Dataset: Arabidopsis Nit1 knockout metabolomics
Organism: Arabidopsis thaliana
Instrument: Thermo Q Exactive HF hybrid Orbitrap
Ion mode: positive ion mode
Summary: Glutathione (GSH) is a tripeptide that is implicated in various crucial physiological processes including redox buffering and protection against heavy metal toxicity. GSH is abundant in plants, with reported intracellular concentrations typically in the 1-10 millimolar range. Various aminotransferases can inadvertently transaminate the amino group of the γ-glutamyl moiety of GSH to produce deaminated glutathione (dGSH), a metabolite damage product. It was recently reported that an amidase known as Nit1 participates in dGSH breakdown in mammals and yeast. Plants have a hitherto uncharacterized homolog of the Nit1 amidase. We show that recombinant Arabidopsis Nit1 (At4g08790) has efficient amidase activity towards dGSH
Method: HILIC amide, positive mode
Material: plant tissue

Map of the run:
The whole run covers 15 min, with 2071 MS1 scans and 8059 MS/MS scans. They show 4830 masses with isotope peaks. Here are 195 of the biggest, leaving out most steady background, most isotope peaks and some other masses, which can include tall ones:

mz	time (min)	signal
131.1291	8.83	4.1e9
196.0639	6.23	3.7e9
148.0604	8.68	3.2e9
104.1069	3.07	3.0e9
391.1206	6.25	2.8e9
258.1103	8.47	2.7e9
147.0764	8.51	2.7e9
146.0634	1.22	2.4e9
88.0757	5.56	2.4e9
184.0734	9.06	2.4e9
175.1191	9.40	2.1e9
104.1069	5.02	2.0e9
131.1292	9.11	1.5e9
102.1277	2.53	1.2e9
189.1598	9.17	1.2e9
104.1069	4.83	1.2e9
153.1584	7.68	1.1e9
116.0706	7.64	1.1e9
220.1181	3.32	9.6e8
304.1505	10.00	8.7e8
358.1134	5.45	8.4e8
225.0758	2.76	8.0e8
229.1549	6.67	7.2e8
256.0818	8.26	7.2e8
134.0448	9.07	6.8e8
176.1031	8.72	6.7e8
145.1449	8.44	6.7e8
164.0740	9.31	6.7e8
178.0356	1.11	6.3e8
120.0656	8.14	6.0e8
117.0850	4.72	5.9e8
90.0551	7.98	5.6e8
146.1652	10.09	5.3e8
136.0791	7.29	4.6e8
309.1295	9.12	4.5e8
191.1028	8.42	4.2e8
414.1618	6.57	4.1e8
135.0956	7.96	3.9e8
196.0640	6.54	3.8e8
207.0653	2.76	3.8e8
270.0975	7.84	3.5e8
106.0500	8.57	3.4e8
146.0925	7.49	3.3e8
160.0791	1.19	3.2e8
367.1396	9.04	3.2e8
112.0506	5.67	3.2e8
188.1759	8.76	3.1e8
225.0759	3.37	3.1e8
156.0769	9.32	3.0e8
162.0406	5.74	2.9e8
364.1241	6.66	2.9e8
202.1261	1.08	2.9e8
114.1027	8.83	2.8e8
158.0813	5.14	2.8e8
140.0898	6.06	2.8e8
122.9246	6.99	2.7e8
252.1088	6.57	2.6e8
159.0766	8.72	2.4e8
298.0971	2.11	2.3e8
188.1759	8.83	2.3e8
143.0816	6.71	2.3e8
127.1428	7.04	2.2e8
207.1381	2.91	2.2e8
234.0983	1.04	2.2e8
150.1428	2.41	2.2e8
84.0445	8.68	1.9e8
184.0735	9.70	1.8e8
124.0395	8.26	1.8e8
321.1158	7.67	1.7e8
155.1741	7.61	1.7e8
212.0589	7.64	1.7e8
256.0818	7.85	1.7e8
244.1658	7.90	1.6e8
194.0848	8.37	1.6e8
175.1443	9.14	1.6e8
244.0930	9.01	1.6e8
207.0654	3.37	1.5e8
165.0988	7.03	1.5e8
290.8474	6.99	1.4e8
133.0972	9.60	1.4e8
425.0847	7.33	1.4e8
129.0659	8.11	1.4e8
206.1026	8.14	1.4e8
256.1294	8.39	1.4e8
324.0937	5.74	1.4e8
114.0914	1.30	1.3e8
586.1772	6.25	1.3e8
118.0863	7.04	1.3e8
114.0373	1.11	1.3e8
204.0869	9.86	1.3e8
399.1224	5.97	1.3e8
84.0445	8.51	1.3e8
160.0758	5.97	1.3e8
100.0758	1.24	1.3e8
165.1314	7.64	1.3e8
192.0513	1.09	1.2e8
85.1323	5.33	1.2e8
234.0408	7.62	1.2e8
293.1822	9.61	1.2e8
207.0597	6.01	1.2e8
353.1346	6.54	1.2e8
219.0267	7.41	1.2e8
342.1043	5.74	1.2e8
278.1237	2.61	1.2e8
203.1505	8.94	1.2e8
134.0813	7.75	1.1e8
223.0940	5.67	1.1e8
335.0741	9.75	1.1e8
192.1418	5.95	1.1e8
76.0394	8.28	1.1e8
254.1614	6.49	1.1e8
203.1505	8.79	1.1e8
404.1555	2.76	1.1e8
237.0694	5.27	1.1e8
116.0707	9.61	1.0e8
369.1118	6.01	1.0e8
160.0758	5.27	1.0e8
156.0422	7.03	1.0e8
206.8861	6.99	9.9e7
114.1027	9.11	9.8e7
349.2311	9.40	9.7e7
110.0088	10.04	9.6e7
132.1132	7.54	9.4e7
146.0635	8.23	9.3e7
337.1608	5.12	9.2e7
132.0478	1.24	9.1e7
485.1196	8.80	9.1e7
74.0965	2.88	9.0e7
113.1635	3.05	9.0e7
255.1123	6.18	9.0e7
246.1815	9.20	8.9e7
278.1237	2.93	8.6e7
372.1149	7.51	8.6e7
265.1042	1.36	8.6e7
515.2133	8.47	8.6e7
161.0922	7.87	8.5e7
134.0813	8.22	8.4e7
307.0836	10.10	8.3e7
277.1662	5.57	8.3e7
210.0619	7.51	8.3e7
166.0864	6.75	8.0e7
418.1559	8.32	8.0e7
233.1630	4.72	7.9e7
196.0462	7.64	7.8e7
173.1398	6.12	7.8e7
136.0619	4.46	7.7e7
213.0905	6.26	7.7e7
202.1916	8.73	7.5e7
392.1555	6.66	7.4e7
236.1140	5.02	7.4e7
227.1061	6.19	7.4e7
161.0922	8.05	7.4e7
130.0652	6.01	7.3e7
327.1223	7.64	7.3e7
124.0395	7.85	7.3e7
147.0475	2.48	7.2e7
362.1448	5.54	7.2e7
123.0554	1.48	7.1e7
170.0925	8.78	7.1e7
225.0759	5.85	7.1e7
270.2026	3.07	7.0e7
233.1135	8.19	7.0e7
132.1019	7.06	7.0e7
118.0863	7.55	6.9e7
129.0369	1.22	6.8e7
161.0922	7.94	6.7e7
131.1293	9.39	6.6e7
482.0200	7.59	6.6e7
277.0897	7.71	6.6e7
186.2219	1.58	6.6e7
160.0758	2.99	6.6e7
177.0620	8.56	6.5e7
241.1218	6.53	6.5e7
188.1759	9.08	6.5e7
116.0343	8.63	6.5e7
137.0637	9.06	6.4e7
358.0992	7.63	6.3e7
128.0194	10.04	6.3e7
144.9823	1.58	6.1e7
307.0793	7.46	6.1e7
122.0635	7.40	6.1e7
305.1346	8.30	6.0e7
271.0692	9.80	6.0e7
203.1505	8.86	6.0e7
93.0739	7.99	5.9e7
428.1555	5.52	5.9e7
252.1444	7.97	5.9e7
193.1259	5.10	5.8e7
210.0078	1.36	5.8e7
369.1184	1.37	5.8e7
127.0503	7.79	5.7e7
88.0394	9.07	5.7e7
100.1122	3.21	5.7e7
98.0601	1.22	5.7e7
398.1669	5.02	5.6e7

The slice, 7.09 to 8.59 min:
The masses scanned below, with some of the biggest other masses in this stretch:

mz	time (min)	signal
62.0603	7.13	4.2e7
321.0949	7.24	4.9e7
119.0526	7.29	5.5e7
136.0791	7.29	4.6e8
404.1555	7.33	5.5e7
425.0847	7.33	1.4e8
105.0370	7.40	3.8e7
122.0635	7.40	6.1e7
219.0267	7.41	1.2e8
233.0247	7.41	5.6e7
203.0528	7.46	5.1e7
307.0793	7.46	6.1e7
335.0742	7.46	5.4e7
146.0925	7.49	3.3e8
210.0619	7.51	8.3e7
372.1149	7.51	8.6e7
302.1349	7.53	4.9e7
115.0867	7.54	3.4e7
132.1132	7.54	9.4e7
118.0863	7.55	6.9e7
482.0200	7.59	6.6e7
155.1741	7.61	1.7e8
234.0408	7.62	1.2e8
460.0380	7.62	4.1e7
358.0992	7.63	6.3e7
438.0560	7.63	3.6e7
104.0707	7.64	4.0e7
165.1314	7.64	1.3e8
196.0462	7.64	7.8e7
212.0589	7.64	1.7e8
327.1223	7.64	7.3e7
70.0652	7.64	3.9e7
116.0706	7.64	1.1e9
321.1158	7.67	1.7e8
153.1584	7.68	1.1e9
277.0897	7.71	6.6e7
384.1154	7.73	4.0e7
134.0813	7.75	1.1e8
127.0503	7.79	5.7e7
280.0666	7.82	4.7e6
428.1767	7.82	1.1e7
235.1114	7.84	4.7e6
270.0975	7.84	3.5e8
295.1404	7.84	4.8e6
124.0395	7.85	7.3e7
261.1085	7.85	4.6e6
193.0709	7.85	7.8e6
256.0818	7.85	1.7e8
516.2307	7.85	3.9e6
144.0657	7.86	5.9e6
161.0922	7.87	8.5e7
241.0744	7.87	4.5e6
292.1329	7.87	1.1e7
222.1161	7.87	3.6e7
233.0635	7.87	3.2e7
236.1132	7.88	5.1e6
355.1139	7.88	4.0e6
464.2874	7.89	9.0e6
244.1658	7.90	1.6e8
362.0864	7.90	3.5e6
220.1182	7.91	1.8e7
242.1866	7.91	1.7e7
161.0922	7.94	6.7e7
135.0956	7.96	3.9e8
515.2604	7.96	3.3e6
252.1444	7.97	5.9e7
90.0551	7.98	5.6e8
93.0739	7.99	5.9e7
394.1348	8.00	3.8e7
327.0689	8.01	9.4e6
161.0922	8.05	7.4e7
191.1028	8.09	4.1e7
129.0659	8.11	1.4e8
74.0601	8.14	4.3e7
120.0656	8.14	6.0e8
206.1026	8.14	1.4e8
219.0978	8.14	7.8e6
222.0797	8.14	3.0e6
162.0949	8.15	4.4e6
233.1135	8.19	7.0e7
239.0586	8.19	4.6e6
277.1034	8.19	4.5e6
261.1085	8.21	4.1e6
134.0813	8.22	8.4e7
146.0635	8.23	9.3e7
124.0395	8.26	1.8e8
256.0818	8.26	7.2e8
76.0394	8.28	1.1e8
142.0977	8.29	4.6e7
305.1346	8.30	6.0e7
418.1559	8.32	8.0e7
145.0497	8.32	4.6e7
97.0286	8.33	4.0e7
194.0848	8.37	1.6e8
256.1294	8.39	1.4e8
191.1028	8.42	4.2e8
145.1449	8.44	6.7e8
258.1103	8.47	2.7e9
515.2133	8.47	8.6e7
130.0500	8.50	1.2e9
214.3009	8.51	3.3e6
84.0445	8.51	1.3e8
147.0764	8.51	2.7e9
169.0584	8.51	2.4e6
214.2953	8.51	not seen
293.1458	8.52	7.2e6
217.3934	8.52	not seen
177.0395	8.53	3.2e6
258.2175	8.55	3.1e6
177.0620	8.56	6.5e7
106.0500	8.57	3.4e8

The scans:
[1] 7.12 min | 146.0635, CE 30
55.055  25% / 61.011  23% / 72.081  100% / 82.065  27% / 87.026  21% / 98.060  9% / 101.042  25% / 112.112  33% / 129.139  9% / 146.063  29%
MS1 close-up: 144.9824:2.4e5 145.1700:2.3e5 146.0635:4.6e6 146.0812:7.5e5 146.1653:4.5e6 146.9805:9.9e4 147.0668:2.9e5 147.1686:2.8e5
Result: Fragment formulas: 101.042 C5H9S+, 82.065 C5H8N+, 72.081 C4H10N+, 55.055 C4H7+. Tentatively 5-methylsulfinylpentyl nitrile, C[S+]([O-])CCCCC#N or a related isomer (C6H11NOS, [M+H]+). (p = 0.51) Likely class: Sulfoxides. The spectrum may be mixed.
Candidates for C6H11NOS [M+H]+, with the chance of each:
5-methylsulfinylpentyl nitrile, C[S+]([O-])CCCCC#N 39%
not listed 61%

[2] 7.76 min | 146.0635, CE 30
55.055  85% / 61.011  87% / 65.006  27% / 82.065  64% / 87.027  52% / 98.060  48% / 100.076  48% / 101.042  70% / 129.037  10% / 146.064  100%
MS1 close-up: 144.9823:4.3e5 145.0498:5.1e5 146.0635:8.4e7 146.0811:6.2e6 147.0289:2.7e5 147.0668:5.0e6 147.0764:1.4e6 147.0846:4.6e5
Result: Fragment formulas: 101.042 C5H9S+, 61.011 C2H5S+, 55.055 C4H7+. The ion is C6H12NOS+. (p = 1.00) Likely class: Sulfoxides.

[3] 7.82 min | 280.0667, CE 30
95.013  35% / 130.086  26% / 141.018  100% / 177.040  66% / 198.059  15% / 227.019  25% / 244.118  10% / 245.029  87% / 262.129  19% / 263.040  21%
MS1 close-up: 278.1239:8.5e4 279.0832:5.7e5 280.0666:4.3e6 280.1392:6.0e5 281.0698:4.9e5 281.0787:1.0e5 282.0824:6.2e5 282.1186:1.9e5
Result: Fragment formulas: 245.029 C9H9O8+, 141.018 C6H5O4+. Tentative composition C9H14NO9+. (p = 0.75)

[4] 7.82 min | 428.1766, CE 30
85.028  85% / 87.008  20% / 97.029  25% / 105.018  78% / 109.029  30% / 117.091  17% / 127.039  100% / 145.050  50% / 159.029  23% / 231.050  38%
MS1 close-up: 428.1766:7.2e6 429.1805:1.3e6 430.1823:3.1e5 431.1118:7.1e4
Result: Fragment formulas: 127.039 C6H7O3+, 105.018 C3H5O4+, 85.028 C4H5O2+. C16H30NO12+; most likely C16H26O12 as [M+NH4]+. No structure assigned. (p = 0.99)

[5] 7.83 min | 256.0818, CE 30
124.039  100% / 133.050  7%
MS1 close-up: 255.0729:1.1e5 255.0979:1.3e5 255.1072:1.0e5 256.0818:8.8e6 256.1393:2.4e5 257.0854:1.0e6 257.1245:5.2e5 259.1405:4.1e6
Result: Mass differences fit C5H8O4 to 124.039. Fragments: 133.050 C5H9O4+, 124.039 C6H6NO2+. Likely ribosylnicotinic acid, O=C([O-])c1ccc[n+](C2OC(CO)C(O)C2O)c1 (C11H14NO6, [M]+). (p = 0.83).
Candidates for C11H13NO6 [M]+, with the chance of each:
ribosylnicotinic acid, O=C([O-])c1ccc[n+](C2OC(CO)C(O)C2O)c1 83%
not listed 17%

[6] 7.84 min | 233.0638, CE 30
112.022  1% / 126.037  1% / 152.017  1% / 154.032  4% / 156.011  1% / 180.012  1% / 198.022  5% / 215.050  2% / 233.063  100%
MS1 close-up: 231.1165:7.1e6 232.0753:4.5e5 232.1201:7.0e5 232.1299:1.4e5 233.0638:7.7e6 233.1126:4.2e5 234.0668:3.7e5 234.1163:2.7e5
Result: Tentative composition C7H14NaO7+. Another ion of the same compound would help confirm this.

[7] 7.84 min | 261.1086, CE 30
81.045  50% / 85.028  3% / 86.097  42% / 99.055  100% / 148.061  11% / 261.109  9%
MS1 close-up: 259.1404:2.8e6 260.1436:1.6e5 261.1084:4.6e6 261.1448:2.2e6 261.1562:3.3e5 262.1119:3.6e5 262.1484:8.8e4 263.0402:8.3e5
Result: Fragment formulas: 148.061 C5H10NO4+, 99.055 C4H7N2O+, 86.097 C5H12N+, 81.045 C4H5N2+. C10H17N2O6+; most likely C10H16N2O6 as [M+H]+. No structure assigned. (p = 1.00). Likely class: Organooxygen compounds.
Candidates for C10H16N2O6 [M+H]+, with the chance of each:
OCC1OC(OCc2cnc[nH]2)C(O)C(O)C1O (in silico) 20%
not listed 80%

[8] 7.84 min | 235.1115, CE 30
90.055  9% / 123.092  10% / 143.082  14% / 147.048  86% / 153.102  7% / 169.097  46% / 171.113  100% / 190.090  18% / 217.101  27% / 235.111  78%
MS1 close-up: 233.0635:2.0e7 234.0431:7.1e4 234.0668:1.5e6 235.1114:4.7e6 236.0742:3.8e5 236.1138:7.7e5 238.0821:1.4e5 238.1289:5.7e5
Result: Mass differences fit H2O to 217.101, CH3NO to 190.090. Assigned product ions: 217.101 C9H17N2O2S+, 171.113 C8H15N2O2+, 169.097 C8H13N2O2+, 147.048 C6H11O2S+. C9H19N2O3S+; most likely C9H18N2O3S as [M+H]+. No structure assigned. (p = 0.72) Likely class: Carboxylic acids and derivatives.

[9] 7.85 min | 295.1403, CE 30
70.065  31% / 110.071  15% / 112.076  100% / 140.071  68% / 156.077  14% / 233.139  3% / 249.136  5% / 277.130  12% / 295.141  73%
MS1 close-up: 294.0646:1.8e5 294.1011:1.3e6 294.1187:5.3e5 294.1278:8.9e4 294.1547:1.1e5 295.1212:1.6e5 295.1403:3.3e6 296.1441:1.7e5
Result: Assigned product ions: 140.071 C7H10NO2+, 112.076 C6H10NO+. C13H19N4O4+; most likely C13H18N4O4 as [M+H]+. No structure assigned. (p = 1.00). Likely class: Carboxylic acids and derivatives.
Candidates for C13H18N4O4 [M+H]+, with the chance of each:
CC(=O)N1CCCC1C(=O)NC(Cc1cnc[nH]1)C(=O)O (in silico) 22%
not listed 78%

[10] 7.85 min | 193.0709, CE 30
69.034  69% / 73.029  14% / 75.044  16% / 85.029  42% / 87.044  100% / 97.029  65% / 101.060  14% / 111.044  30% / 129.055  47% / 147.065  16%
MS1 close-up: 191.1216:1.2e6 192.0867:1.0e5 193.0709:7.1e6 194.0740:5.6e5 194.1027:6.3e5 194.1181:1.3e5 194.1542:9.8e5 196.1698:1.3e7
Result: Fragment formulas: 97.029 C5H5O2+, 87.044 C4H7O2+, 69.034 C4H5O+. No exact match. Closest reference: Glucono-1,5-lactone, O=C1OC(CO)C(O)C(O)C1O ([M+H]+ 179.0550), shifted by +14.0157 (+CH2). So [M+H]+ of C7H12O6. The formula is firmer than the structure.

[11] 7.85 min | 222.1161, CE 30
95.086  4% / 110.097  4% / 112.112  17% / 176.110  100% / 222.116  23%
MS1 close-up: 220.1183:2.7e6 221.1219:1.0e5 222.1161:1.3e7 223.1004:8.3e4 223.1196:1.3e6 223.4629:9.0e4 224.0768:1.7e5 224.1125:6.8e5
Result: Peaks explained: 176.110 C8H18NOS+, 112.112 C7H14N+. C9H20NO3S+; most likely C9H19NO3S as [M+H]+. No structure assigned. (p = 1.00). Likely class: Carboxylic acids and derivatives.
Candidates for C9H19NO3S [M+H]+, with the chance of each:
CS(=O)CCCCCCC(N)C(=O)O (in silico) 10%
N-hydroxytetrahomomethionine, CSCCCCCCC(NO)C(=O)O 4%
not listed 86%

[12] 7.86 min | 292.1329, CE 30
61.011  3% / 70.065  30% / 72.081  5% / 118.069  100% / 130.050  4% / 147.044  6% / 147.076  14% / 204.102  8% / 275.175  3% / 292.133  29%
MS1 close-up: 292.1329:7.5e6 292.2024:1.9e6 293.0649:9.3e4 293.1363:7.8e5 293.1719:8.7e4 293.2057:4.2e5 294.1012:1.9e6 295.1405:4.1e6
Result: Assigned product ions: 147.076 C5H11N2O3+, 147.044 C9H7O2+, 118.069 C5H12NS+, 70.065 C4H8N+. C11H22N3O4S+; most likely C11H21N3O4S as [M+H]+. No structure assigned. (p = 0.99).
Candidates for C11H21N3O4S [M+H]+, with the chance of each:
CNC(CCSC)C(=O)NC(CCC(N)=O)C(=O)O (in silico) 22%
not listed 78%

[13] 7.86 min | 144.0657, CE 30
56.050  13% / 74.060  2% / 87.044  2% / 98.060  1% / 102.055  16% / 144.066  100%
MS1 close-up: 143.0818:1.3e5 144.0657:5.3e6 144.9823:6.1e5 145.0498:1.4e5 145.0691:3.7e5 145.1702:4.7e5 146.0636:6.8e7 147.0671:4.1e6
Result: Mass differences fit C2H2O to 102.055. Peaks explained: 102.055 C4H8NO2+, 98.060 C5H8NO+, 87.044 C4H7O2+, 74.060 C3H8NO+, 56.050 C3H6N+. C6H10NO3+; most likely C6H9NO3 as [M+H]+. No structure assigned. (p = 0.74).
Candidates for C6H9NO3 [M+H]+, with the chance of each:
2,5-dimethyl-4,5-dihydro-1,3-oxazole-4-carboxylic acid, CC1=NC(C(=O)O)C(C)O1 18%
CC1=NC(C(=O)O)CCO1 (in silico) 8%
1-acetylazetidine-2-carboxylic acid, CC(=O)N1CCC1C(=O)O 6%
not listed 68%

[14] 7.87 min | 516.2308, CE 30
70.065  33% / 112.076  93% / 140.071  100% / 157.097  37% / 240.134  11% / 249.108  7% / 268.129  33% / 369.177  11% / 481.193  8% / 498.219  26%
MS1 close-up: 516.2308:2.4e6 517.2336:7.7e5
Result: Fragments: 157.097 C7H13N2O2+, 140.071 C7H10NO2+, 112.076 C6H10NO+, 70.065 C4H8N+. C21H34N5O10+; most likely C21H33N5O10 as [M+H]+. No structure assigned. (p = 1.00). Likely class: Polypeptides.
Candidates for C21H33N5O10 [M+H]+, with the chance of each:
CC(=O)N1CCCC1C(=O)NC(CCC(N)=O)C(=O)NC(C(=O)NC(CCC(=O)O)C(=O)O)C(C)O (in silico) 19%
not listed 81%

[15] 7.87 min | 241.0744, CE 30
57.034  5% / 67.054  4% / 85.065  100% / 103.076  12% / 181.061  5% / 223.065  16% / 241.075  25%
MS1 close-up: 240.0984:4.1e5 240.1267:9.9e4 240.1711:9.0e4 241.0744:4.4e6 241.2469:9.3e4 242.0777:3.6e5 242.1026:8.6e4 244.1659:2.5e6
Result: Fragments: 103.076 C5H11O2+, 85.065 C5H9O+, 57.034 C3H5O+. C8H17O6S+; most likely C8H16O6S as [M+H]+. No structure assigned. (p = 0.95)

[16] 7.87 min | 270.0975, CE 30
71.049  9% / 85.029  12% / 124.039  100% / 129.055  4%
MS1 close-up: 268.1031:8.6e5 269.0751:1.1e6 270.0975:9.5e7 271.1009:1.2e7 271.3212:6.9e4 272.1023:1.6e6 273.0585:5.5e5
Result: Fragments: 124.039 C6H6NO2+, 85.029 C4H5O2+, 71.049 C4H7O+. The ion is C12H16NO6+. (p = 0.99).
Candidates for C12H15NO6 [M+H]+, with the chance of each:
CC1OC([n+]2cccc(C(=O)[O-])c2)C(O)C(O)C1O (in silico) 14%
CC1OC(OC(=O)c2cccnc2)C(O)C(O)C1O 7%
not listed 79%

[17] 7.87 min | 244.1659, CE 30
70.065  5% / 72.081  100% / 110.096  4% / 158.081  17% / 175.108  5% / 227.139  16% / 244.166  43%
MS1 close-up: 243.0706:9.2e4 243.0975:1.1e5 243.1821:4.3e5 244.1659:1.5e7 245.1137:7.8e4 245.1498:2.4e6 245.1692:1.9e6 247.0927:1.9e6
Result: Fragments: 227.139 C11H19N2O3+, 158.081 C7H12NO3+, 72.081 C4H10N+. C11H22N3O3+; most likely C11H21N3O3 as [M+H]+. No structure assigned. (p = 0.74)

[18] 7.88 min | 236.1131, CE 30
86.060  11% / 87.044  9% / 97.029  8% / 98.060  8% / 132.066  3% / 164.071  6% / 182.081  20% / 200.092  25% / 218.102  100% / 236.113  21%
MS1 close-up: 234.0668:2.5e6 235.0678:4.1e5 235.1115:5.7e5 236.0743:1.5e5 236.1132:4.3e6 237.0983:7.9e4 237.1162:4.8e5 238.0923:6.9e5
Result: Fragment formulas: 218.102 C9H16NO5+, 200.092 C9H14NO4+, 182.081 C9H12NO3+. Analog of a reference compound (CC(CO)NC(C=O)C(O)C(O)C(O)CO); mass difference -2.0157, -H2. So [M+H]+ of C9H17NO6. Reads as two fewer hydrogens (one more ring or double bond). The scaffold is a hypothesis.

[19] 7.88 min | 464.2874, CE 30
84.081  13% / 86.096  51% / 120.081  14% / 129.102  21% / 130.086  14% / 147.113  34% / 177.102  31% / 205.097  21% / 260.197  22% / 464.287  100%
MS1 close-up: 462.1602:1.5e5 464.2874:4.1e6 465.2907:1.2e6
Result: Peaks explained: 260.197 C12H26N3O3+, 205.097 C11H13N2O2+, 177.102 C10H13N2O+, 147.113 C6H15N2O2+, 129.102 C6H13N2O+, 86.096 C5H12N+. C23H38N5O5+; most likely C23H37N5O5 as [M+H]+. No structure assigned. (p = 1.00). Likely class: Polypeptides.
Candidates for C23H37N5O5 [M+H]+, with the chance of each:
CC(C)CC(NC(=O)C(Cc1ccccc1)NC(=O)CN)C(=O)NC(CCCCN)C(=O)O (in silico) 19%
not listed 81%

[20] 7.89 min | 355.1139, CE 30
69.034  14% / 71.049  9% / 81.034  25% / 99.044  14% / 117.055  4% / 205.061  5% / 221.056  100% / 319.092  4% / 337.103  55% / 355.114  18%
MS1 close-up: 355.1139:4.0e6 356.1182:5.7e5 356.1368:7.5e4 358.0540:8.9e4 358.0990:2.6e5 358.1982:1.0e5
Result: C15H19N2O8+; most likely C15H18N2O8 as [M+H]+. No structure assigned. (p = 0.97)

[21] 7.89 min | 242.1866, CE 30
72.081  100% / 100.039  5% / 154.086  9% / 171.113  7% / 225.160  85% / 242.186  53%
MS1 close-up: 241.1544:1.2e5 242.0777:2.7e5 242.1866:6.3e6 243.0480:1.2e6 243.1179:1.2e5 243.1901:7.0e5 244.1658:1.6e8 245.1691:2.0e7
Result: Assigned product ions: 225.160 C12H21N2O2+, 171.113 C8H15N2O2+, 154.086 C8H12NO2+, 72.081 C4H10N+. C12H24N3O2+; most likely C12H23N3O2 as [M+H]+. No structure assigned. (p = 0.90)

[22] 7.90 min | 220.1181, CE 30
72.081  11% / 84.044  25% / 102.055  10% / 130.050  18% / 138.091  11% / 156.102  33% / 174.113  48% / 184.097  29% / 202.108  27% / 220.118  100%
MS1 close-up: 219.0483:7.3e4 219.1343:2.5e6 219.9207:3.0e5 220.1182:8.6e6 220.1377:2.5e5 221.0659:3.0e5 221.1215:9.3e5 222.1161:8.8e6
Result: Peaks explained: 202.108 C9H16NO4+, 184.097 C9H14NO3+, 174.113 C8H16NO3+, 156.102 C8H14NO2+, 130.050 C5H8NO3+, 84.044 C4H6NO+. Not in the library, but it fragments like a known compound (CC(CO)NC(CCC(=O)O)C(=O)O) offset by +14.0157 = +CH2. So [M+H]+ of C9H17NO5. Likely change: one more CH2 (methylated form or homolog). The scaffold is a hypothesis.

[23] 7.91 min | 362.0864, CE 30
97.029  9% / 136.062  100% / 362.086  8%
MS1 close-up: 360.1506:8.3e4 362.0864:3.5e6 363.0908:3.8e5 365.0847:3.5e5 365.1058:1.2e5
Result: Assigned ions: 136.062 C5H6N5+, 97.029 C5H5O2+. C11H17N5O7P+; most likely C11H16N5O7P as [M+H]+. No structure assigned. (p = 0.72).
Candidates for C11H16N5O7P [M+H]+, with the chance of each:
COP(=O)(O)OCC1OC(n2cnc3c(N)ncnc32)C(O)C1O 13%
2'-O-methyladenosine 5'-monophosphate, COC1C(O)C(COP(=O)(O)O)OC1n1cnc2c(N)ncnc21 5%
COC1C(O)C(OOP(O)CO)OC1n1cnc2c(N)ncnc21 4%
COC1C(OP(=O)(O)O)C(CO)OC1n1cnc2c(N)ncnc21 4%
Nc1ncnc2c1ncn2C1OC(COP(=O)(O)CO)C(O)C1O 3%
not listed 71%

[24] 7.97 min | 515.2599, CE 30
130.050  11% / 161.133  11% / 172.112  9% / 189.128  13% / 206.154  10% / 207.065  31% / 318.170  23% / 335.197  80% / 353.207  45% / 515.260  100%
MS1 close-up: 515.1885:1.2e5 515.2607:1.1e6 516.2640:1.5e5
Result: Mass differences fit C6H10O5 to 353.207, C6H12O6 to 335.197. Assigned ions: 353.207 C18H29N2O5+, 335.197 C18H27N2O4+, 207.065 C11H11O4+. Tentative composition C24H39N2O10+. (p = 0.59)

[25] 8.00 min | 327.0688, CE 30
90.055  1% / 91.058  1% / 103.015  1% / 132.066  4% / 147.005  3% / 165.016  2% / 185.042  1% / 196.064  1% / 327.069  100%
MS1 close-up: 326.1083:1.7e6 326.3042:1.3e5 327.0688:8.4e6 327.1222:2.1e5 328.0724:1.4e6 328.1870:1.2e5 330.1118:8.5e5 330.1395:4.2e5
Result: Mass differences fit C6H10O5 to 165.016, C6H12O6 to 147.005. Peaks explained: 185.042 C6H10NaO5+, 165.016 C6H6NaO4+, 147.005 C6H4NaO3+. C12H16NaO9+; most likely C12H16O9 as [M+Na]+. No structure assigned. (p = 0.98).
Candidates for C12H16O9 [M+Na]+, with the chance of each:
O=C(O)c1ccc(COC2OC(CO)C(O)C(O)C2O)o1 (in silico) 10%
O=c1ccoc(CO)c1OC1OC(CO)C(O)C(O)C1O 4%
O=c1ccoc(COC2OC(CO)C(O)C(O)C2O)c1O (in silico) 4%
not listed 82%

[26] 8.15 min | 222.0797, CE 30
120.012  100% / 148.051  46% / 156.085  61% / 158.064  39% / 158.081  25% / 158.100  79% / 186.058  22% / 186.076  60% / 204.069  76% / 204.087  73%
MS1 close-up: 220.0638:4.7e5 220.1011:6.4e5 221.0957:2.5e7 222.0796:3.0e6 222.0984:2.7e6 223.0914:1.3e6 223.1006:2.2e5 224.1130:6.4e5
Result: Mass differences fit H2O to 204.069, 2 H2O to 186.058, CH2O2 + H2O to 158.064. C8H16NO4S+; most likely C8H15NO4S as [M+H]+. No structure assigned. (p = 0.92). Likely class: Carboxylic acids and derivatives. This scan alone may not settle the call.
Candidates for C8H15NO4S [M+H]+, with the chance of each:
5-[(2R)-2-amino-2-carboxyethyl]sulfanylpentanoic acid, NC(CSCCCCC(=O)O)C(=O)O 46%
not listed 54%

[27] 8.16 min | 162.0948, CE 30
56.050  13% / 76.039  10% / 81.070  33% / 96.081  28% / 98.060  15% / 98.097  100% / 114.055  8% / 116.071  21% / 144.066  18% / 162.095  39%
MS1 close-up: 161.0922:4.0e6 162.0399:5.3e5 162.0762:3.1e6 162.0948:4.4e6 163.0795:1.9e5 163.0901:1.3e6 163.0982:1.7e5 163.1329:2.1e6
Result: Assigned product ions: 98.097 C6H12N+, 96.081 C6H10N+, 81.070 C6H9+. C7H16NOS+; most likely C7H15NOS as [M+H]+. No structure assigned. (p = 0.81)

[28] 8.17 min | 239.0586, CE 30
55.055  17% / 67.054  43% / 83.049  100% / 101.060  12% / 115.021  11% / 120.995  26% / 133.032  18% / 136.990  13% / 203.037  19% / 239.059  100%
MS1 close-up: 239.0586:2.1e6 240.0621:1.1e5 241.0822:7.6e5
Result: Mass differences fit 2 H2O to 203.037. Assigned ions: 120.995 C3H5O3S+, 83.049 C5H7O+, 67.054 C5H7+. C8H15O6S+; most likely C8H14O6S as [M+H]+. No structure assigned. (p = 0.84)

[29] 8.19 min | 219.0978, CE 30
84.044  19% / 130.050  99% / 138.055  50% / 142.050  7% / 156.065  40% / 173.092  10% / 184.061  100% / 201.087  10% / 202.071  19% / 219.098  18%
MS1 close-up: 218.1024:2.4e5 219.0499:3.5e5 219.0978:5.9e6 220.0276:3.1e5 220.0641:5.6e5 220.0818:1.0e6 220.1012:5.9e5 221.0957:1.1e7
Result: Assigned product ions: 184.061 C8H10NO4+, 130.050 C5H8NO3+. C8H15N2O5+; most likely C8H14N2O5 as [M+H]+. No structure assigned. (p = 0.99)

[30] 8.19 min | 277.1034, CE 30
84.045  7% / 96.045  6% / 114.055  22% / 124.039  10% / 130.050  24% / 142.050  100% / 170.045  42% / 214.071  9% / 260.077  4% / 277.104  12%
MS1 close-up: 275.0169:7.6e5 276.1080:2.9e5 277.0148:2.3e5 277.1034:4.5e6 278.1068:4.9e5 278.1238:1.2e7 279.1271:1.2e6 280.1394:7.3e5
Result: Fragments: 170.045 C7H8NO4+, 142.050 C6H8NO3+, 130.050 C5H8NO3+, 114.055 C5H8NO2+. C10H17N2O7+; most likely C10H16N2O7 as [M+H]+. No structure assigned. (p = 0.98) Likely class: Carboxylic acids and derivatives.

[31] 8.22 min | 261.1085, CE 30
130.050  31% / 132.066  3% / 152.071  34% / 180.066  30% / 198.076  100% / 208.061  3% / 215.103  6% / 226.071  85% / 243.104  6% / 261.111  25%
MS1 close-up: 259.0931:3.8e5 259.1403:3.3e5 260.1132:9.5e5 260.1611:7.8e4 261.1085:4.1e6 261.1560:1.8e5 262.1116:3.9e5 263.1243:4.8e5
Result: Fragments: 226.071 C10H12NO5+, 198.076 C9H12NO4+, 152.071 C8H10NO2+, 130.050 C5H8NO3+. C10H17N2O6+; most likely C10H16N2O6 as [M+H]+. No structure assigned. (p = 0.99) Likely class: Carboxylic acids and derivatives.

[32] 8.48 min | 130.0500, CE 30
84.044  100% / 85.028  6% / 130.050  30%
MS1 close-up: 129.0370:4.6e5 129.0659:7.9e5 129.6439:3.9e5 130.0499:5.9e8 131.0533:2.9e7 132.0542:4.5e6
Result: Mass differences fit CH2O2 to 84.044. The ion is C5H8NO3+. (p = 1.00)

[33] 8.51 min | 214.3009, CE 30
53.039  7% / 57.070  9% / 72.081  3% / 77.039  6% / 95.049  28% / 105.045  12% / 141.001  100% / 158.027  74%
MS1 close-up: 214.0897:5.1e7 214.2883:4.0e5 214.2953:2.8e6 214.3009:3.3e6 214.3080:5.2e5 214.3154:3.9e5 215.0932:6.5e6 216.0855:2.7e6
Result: Not annotated. The spectrum may be mixed.

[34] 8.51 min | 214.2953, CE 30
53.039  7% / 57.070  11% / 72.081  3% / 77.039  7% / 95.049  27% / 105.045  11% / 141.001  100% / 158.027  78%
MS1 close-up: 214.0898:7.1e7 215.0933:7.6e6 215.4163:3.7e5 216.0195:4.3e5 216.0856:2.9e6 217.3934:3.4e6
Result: Unassigned.

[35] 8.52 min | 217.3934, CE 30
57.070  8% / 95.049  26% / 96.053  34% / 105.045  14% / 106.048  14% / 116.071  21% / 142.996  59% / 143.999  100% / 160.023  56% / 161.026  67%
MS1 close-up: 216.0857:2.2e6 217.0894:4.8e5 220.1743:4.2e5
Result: No confident match or formula.

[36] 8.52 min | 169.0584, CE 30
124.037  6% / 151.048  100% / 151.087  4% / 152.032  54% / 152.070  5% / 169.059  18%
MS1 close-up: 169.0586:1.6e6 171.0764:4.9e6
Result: Assigned product ions: 152.032 C5H7NNaO3+, 151.048 C5H8N2NaO2+, 124.037 C4H7NNaO2+. C5H10N2O3, seen as [M+Na]+; assigned to Glutamine, NC(=O)CCC(N)C(=O)O. (p = 0.94). Likely class: Carboxylic acids and derivatives.
Candidates for C5H10N2O3 [M+Na]+, with the chance of each:
Glutamine, NC(=O)CCC(N)C(=O)O 94%
not listed 6%

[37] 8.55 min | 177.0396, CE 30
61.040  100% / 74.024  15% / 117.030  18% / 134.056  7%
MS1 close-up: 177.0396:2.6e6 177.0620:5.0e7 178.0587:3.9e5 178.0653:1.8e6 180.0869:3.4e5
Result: Tentative composition C6H9O6+. The call may need more than this one scan. Much of the strong signal is not assigned to this ion. The spectrum may be mixed.

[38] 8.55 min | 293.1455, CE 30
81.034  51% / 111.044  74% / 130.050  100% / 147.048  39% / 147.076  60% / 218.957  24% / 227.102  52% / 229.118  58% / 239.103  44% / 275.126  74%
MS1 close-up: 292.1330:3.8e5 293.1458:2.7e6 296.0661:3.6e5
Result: Appears at about the same time as scan 36, and together they fit one molecule, C5H10N2O3, as [M+Na]+ there and [2M+H]+ here. The ion is then C10H21N4O6+.

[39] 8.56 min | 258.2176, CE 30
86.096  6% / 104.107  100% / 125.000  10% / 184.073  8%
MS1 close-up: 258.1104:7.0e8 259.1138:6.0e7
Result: Fragments with one fitting formula: 104.107 C5H14NO+, 86.096 C5H12N+. Commonly read as 104.107 (choline), though other structures fit. Formula candidates: C13H28N3O2+ 0.28. The spectrum may be mixed.

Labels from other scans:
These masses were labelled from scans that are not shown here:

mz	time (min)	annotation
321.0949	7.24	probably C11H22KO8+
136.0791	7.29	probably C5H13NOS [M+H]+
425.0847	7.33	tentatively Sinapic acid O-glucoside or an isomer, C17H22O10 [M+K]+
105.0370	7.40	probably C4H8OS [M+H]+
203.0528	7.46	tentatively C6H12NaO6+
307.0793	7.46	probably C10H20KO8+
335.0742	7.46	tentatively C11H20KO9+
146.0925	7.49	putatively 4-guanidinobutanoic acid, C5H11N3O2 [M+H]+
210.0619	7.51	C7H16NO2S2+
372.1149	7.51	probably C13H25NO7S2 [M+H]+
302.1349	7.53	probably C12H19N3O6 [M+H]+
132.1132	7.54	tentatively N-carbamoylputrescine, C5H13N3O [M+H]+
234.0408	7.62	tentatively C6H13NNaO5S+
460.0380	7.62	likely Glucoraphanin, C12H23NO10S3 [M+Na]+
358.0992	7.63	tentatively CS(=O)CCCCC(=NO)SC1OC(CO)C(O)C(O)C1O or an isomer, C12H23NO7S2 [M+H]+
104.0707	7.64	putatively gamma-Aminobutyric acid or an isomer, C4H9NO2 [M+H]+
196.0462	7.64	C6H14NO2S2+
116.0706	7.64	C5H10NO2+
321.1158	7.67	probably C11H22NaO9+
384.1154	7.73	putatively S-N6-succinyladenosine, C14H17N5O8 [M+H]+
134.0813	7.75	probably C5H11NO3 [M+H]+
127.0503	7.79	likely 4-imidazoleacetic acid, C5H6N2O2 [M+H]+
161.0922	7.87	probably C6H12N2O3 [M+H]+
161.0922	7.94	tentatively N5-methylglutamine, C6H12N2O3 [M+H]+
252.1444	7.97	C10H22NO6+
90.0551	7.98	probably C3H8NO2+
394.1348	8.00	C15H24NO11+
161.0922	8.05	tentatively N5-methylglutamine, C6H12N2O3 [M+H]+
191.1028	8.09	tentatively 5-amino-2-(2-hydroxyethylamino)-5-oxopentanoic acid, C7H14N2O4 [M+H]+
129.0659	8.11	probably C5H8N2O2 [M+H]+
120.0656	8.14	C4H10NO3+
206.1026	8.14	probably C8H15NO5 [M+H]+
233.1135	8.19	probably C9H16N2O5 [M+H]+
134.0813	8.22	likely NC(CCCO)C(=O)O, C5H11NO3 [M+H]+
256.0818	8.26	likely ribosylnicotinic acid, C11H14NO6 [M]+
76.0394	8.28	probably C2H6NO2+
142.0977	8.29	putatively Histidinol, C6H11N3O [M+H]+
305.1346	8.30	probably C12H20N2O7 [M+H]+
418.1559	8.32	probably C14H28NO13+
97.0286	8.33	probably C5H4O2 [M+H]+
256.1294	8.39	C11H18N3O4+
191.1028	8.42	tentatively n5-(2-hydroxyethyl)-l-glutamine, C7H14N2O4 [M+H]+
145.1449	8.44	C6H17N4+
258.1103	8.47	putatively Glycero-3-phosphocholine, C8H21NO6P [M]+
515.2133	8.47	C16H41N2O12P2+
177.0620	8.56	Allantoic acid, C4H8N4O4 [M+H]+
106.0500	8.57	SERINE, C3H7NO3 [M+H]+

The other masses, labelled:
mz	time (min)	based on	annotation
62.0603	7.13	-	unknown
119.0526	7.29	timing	probably [M+H-NH3]+ of the molecule that gives 136.0791 (C5H13NOS)
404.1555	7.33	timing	probably [M+NH4]+ of the molecule that gives 425.0847 (tentatively Sinapic acid O-glucoside or an isomer)
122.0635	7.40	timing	probably [M+NH4]+ of the molecule that gives 105.0370 (C4H8OS)
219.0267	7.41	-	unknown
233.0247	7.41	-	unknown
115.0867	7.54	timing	probably [M+H-NH3]+ of the molecule that gives 132.1132 (tentatively N-carbamoylputrescine)
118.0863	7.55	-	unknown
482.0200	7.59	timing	probably [M+2Na-H]+ of the molecule that gives 460.0380 (likely Glucoraphanin)
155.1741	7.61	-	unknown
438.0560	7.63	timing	probably [M+H]+ of the molecule that gives 460.0380 (likely Glucoraphanin)
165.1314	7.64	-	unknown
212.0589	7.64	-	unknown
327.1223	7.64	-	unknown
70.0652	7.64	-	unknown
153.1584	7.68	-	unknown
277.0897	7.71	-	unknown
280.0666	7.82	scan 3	tentatively C9H14NO9+
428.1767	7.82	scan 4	probably C16H26O12 [M+NH4]+
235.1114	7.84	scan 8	probably C9H18N2O3S [M+H]+
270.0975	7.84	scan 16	C12H16NO6+
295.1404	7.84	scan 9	probably C13H18N4O4 [M+H]+
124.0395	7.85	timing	probably an in-source fragment of the molecule that gives 256.0818 (likely ribosylnicotinic acid)
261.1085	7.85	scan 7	probably C10H16N2O6 [M+H]+
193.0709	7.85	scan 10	probably C7H12O6 [M+H]+
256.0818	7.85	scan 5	likely ribosylnicotinic acid, C11H14NO6 [M]+
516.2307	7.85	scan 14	probably C21H33N5O10 [M+H]+
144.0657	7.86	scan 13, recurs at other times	probably C6H9NO3 [M+H]+ (perhaps background, or a peak's tail)
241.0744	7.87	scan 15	probably C8H16O6S [M+H]+
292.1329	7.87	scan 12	probably C11H21N3O4S [M+H]+
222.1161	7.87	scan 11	probably C9H19NO3S [M+H]+
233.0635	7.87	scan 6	tentatively C7H14NaO7+
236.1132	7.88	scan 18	probably C9H17NO6 [M+H]+
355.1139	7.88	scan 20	probably C15H18N2O8 [M+H]+
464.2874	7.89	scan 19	probably C23H37N5O5 [M+H]+
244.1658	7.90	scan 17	probably C11H21N3O3 [M+H]+
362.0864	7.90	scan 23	probably C11H16N5O7P [M+H]+
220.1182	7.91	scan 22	probably C9H17NO5 [M+H]+
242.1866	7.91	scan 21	probably C12H23N3O2 [M+H]+
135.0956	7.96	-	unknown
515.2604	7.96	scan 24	tentatively C24H39N2O10+
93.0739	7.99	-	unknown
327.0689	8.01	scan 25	probably C12H16O9 [M+Na]+
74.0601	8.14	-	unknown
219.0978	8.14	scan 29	probably C8H14N2O5 [M+H]+
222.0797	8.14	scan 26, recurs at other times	probably C8H15NO4S [M+H]+ (perhaps background, or a peak's tail)
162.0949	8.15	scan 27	probably C7H15NOS [M+H]+
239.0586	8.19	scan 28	probably C8H14O6S [M+H]+
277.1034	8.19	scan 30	probably C10H16N2O7 [M+H]+
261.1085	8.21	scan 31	probably C10H16N2O6 [M+H]+
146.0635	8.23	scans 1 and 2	tentatively 5-methylsulfinylpentyl nitrile or an isomer, C6H11NOS [M+H]+ (the spectrum may be mixed)
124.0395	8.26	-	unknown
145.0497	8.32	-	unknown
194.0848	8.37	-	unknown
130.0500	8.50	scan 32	C5H8NO3+
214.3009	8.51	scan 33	unknown
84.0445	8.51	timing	probably an in-source fragment of the molecule that gives 130.0500 (C5H8NO3+)
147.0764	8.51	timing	probably [M+H]+ of the molecule that gives 169.0584 (Glutamine)
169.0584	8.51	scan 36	Glutamine, C5H10N2O3 [M+Na]+
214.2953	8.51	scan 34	unknown
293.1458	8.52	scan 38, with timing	probably [2M+H]+ of the molecule that gives 169.0584 (Glutamine)
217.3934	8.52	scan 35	unknown
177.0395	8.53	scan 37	tentatively C6H9O6+ (the spectrum may be mixed)
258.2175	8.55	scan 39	unknown

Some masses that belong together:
- At 7.29 min, 2 masses probably come from one molecule, C5H13NOS: 136.0791 [M+H]+ and 119.0526 [M+H-NH3]+.
- At 7.33 min, 2 masses probably come from one molecule, tentatively Sinapic acid O-glucoside or an isomer (C17H22O10): 425.0847 [M+K]+ and 404.1555 [M+NH4]+.
- At 7.40 min, 2 masses probably come from one molecule, C4H8OS: 105.0370 [M+H]+ and 122.0635 [M+NH4]+.
- At 7.54 min, 2 masses probably come from one molecule, tentatively N-carbamoylputrescine (C5H13N3O): 132.1132 [M+H]+ and 115.0867 [M+H-NH3]+.
- At 7.62 min, 3 masses probably come from one molecule, likely Glucoraphanin (C12H23NO10S3): 460.0380 [M+Na]+, 438.0560 [M+H]+ and 482.0200 [M+2Na-H]+.
- At 7.85 min, 2 masses probably come from one molecule, likely ribosylnicotinic acid (C11H14NO6): 256.0818 [M]+ and 124.0395 fragment.
- At 8.51 min, 3 masses probably come from one molecule, Glutamine (C5H10N2O3): 169.0584 [M+Na]+, 147.0764 [M+H]+ and 293.1458 [2M+H]+.